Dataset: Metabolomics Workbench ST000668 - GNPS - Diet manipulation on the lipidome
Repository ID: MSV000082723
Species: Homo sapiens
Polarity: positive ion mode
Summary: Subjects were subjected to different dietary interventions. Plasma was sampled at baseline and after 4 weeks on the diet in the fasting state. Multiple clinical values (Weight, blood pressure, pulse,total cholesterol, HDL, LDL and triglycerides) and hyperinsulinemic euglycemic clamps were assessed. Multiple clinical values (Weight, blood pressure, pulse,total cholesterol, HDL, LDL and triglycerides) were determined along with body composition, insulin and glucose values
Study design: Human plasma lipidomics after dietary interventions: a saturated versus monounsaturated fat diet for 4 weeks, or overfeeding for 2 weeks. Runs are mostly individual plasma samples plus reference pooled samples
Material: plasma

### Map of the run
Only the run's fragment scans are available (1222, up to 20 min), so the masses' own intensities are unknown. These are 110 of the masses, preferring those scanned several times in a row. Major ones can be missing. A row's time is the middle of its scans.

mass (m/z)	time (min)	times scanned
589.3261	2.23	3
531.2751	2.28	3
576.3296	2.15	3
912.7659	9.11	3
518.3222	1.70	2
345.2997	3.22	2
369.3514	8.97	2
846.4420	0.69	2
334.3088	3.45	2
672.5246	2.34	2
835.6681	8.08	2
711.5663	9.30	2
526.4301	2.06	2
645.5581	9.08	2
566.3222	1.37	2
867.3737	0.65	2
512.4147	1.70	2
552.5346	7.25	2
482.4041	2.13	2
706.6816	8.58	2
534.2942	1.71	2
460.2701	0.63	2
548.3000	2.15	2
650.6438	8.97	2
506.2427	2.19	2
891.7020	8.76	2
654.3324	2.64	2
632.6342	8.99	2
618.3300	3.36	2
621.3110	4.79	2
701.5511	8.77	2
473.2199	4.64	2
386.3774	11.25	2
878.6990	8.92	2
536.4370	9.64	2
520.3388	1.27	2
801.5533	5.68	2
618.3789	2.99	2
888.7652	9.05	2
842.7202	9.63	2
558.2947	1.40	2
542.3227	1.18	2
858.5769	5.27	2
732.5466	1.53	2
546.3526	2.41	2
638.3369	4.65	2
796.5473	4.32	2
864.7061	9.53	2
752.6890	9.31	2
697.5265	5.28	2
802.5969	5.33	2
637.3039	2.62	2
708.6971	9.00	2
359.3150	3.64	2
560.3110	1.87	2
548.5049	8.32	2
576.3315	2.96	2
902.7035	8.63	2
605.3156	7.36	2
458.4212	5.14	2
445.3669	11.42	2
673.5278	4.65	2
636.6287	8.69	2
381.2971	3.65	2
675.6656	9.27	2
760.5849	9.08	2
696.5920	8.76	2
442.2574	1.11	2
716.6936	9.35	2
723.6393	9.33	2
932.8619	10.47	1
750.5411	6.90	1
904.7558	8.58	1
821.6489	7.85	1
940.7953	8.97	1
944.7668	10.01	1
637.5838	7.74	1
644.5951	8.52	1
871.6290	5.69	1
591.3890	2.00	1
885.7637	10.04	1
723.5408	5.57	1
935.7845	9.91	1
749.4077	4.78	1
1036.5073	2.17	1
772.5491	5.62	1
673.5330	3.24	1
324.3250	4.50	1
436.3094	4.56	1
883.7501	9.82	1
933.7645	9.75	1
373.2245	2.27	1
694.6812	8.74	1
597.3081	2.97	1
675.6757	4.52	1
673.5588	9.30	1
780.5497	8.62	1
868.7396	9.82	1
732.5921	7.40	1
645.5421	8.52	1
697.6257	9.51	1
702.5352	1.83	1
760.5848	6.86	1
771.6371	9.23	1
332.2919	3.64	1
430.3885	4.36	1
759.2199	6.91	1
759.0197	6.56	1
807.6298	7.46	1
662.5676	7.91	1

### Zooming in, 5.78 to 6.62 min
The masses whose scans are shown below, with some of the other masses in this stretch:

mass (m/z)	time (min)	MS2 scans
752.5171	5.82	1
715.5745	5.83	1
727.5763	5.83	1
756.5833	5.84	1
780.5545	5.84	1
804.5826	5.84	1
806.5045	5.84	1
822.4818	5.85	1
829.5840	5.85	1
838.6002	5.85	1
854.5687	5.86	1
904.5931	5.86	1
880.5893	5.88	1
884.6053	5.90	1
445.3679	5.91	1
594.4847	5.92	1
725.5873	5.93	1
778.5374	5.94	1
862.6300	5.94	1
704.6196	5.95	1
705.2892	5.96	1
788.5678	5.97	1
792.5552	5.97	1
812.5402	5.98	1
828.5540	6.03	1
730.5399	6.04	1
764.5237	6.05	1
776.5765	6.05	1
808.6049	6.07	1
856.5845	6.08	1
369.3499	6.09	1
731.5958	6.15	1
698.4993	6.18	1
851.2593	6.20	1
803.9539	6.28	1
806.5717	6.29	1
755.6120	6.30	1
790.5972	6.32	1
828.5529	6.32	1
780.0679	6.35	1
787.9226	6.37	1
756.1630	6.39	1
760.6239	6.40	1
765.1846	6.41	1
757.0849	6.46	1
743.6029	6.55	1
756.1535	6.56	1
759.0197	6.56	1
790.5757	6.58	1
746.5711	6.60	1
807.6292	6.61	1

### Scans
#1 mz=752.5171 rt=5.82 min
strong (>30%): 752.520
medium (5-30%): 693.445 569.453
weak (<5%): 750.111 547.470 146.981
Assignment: C40H76NNaO8P+; most likely C40H76NO8P as [M+Na]+. No structure assigned. Class: Glycerophospholipids.
Peak formulas, by exact mass: 752.520: C40H76NNaO8P+ precursor; 693.445: C37H67NaO8P+ (loss of C3H9N); 146.981: C2H5NaO4P+

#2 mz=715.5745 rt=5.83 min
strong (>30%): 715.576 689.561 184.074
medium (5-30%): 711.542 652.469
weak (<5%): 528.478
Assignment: SM 35:2;O2, C40H79N2O6P, [M+H]+; sphingomyelin by its class-specific fragments.
Peak formulas, by exact mass: 715.576: C40H80N2O6P+ precursor; 689.561: C38H78N2O6P+ (loss of C2H2); 184.074: C5H15NO4P+

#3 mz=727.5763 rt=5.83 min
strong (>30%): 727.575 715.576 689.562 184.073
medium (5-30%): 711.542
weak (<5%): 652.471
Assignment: Level 3: SM 36:3;O2 | C41H79N2O6P | [M+H]+.
Peak formulas, by exact mass: 727.575: C41H80N2O6P+ precursor; 711.542: C40H76N2O6P+ (loss of CH4); 689.562: C38H78N2O6P+ (loss of C3H2); 184.073: C5H15NO4P+

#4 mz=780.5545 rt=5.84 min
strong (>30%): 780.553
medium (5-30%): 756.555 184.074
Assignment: C44H79NO8P+; most likely C44H78NO8P as [M+H]+. No structure assigned. Class: Glycerophospholipids.
Peak formulas, by exact mass: 780.553: C44H79NO8P+ precursor; 184.074: C5H15NO4P+

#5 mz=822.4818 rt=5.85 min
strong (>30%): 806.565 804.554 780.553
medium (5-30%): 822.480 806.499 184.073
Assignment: Ion formula probably C48H69KN3O6+. This ion alone may not settle the call. Some main peaks are unassigned, so the spectrum may be mixed.

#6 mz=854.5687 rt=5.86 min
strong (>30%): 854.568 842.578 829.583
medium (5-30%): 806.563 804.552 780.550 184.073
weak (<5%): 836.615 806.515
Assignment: Ion formula probably C50H81NO8P+.

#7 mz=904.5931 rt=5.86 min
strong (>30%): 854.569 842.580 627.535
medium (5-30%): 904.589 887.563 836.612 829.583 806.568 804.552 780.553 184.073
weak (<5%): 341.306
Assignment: The ion is C47H87NO13P+. Class: Glycerophospholipids. This scan alone may not settle the call.
Peak formulas, by exact mass: 904.589: C47H87NO13P+ precursor; 887.563: C47H84O13P+ (loss of NH3); 806.568: C46H81NO8P+; 804.552: C46H79NO8P+; 780.553: C44H79NO8P+; 627.535: C41H71O4+; 341.306: C21H41O3+; 184.073: C5H15NO4P+

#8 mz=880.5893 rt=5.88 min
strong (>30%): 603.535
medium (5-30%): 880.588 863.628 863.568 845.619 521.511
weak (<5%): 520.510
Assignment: Lipid: PI 36:2 (C45H83O13P, [M+NH4]+).
Peak formulas, by exact mass: 880.588: C45H87NO13P+ precursor; 863.568: C45H84O13P+ (loss of NH3); 603.535: C39H71O4+; 520.510: C34H66NO2+

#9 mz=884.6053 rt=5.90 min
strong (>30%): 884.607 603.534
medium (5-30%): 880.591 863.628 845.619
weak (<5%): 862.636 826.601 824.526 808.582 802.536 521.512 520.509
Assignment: A weak lead: Hex2Cer 34:1;O2, C46H87NO13, [M+Na]+. This ion alone may not settle the call.
Peak formulas, by exact mass: 884.607: C46H87NNaO13+ precursor; 808.582: C42H82NO13+ (loss of C4H5Na); 520.509: C34H66NO2+

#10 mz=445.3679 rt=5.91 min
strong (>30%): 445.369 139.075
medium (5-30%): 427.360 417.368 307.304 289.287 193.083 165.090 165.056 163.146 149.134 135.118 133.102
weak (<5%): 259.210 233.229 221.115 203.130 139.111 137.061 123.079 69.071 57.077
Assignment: The ion is C29H49O3+. This scan alone may not settle the call.

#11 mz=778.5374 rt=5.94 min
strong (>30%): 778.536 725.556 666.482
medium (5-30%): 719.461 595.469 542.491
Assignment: Ion formula probably C42H78NNaO8P+.

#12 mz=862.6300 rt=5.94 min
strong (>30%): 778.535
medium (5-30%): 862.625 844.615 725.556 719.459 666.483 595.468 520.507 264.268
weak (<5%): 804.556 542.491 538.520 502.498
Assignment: Ion formula probably C46H88NO13+. Class: Sphingolipids.
Peak formulas, by exact mass: 862.625: C46H88NO13+ precursor; 844.615: C46H86NO12+ (loss of H2O); 778.535: C40H76NO13+ (loss of C6H12); 725.556: C42H77O9+; 719.459: C37H67O13+; 538.520: C34H68NO3+; 520.507: C34H66NO2+; 264.268: C18H34N+

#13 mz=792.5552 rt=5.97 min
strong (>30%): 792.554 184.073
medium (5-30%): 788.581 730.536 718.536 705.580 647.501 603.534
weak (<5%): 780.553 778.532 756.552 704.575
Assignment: Ion formula probably C45H79NO8P+.

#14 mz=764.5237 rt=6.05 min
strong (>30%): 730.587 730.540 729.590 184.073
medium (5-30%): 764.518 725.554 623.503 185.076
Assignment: The ion is C43H75NO8P+. Some main peaks are unassigned, so the spectrum may be mixed.

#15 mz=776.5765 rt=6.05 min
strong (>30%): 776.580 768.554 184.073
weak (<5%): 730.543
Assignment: Ion formula probably C42H83NO9P+. This scan alone may not settle the call. Some main peaks are unassigned, so the spectrum may be mixed.

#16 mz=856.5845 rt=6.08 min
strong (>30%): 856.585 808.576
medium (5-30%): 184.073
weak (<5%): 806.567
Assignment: Ion formula probably C50H83NO8P+.

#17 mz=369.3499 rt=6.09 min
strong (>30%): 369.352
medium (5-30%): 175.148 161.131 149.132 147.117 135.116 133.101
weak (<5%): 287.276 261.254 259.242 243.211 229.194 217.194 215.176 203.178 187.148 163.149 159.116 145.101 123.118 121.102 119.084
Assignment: Tentatively Cholesterol, CC(C)CCCC(C)C1CCC2C3CC=C4CC(O)CCC4(C)C3CCC12C or a related isomer (C27H46O, [M+H-H2O]+). Class: Steroids and steroid derivatives.
Peak formulas, by exact mass: 369.352: C27H45+ precursor; 259.242: C19H31+; 243.211: C18H27+; 217.194: C16H25+; 203.178: C15H23+; 187.148: C14H19+; 175.148: C13H19+; 161.131: C12H17+; 149.132: C11H17+; 147.117: C11H15+; 145.101: C11H13+; 135.116: C10H15+; 133.101: C10H13+
Candidates for C27H46O [M+H-H2O]+, with the chance of each: Cholesterol, CC(C)CCCC(C)C1CCC2C3CC=C4CC(O)CCC4(C)C3CCC12C (0.30); something else (0.70)

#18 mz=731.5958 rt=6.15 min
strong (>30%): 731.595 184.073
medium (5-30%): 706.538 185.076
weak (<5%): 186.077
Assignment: A weak lead: SM 36:2;O2, C41H81N2O6P, [M+H]+. What was isolated is the M+2 isotope of that ion.

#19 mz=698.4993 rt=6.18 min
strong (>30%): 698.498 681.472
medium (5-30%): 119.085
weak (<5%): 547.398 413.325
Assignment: Ion formula probably C42H68NO7+.
Peak formulas, by exact mass: 698.498: C42H68NO7+ precursor; 681.472: C42H65O7+ (loss of NH3); 547.398: C33H55O6+; 119.085: C9H11+

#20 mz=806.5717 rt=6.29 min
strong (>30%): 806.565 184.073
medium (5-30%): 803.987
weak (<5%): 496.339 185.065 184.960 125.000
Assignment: Lipid: PC 38:6 (C46H80NO8P, [M+H]+).
Peak formulas, by exact mass: 806.565: C46H81NO8P+ precursor; 184.073: C5H15NO4P+; 125.000: C2H6O4P+

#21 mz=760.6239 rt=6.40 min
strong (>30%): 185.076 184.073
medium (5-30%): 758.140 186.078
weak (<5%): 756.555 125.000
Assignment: Lipid: PC O-35:1 (C43H86NO7P, [M+H]+).
Peak formulas, by exact mass: 184.073: C5H15NO4P+; 125.000: C2H6O4P+

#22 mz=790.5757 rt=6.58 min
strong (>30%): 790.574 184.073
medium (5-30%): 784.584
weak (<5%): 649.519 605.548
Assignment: Level 3: PC O-38:7 | C46H80NO7P | [M+H]+.
Peak formulas, by exact mass: 790.574: C46H81NO7P+ precursor; 184.073: C5H15NO4P+

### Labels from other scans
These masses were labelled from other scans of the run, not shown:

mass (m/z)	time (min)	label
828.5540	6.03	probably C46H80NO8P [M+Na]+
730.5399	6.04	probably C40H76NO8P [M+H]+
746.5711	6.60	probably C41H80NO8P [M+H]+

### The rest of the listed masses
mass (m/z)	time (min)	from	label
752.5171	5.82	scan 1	probably C40H76NO8P [M+Na]+
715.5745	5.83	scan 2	SM 35:2;O2, C40H79N2O6P [M+H]+
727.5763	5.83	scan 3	SM 36:3;O2, C41H79N2O6P [M+H]+
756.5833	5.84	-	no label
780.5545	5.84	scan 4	probably C44H78NO8P [M+H]+
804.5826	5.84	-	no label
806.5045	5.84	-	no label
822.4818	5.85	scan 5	tentatively C48H69KN3O6+ (the spectrum may be mixed)
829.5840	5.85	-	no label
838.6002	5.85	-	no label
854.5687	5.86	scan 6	tentatively C50H81NO8P+
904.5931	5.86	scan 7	probably C47H87NO13P+
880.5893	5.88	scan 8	PI 36:2, C45H83O13P [M+NH4]+
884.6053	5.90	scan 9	tentatively Hex2Cer 34:1;O2, C46H87NO13 [M+Na]+
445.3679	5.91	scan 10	probably C29H49O3+
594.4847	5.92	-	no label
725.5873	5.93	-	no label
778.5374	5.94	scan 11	tentatively C42H78NNaO8P+
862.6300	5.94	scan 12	tentatively C46H88NO13+
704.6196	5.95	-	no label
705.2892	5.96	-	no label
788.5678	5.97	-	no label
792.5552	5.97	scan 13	tentatively C45H79NO8P+
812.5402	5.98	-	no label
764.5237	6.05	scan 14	probably C43H75NO8P+ (the spectrum may be mixed)
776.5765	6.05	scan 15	tentatively C42H83NO9P+ (the spectrum may be mixed)
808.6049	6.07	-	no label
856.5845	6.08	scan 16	tentatively C50H83NO8P+
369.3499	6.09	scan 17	tentatively Cholesterol or an isomer, C27H46O [M+H-H2O]+
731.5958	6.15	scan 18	perhaps an isotope peak of C41H82N2O6P+
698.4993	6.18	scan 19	tentatively C42H68NO7+
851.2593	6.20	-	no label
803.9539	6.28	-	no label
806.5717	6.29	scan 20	PC 38:6, C46H80NO8P [M+H]+
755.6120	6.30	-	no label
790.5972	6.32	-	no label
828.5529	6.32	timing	probably [M+Na]+ of the molecule that gives 806.5717 (PC 38:6)
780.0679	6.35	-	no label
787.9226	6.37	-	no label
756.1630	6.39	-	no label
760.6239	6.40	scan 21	PC O-35:1, C43H86NO7P [M+H]+
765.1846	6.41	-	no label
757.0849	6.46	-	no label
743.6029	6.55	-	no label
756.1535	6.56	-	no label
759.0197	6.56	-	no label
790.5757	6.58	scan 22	PC O-38:7, C46H80NO7P [M+H]+
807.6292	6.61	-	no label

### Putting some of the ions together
- At 6.29 min, 2 masses probably come from one molecule, PC 38:6 (C46H80NO8P): 806.5717 [M+H]+ and 828.5529 [M+Na]+.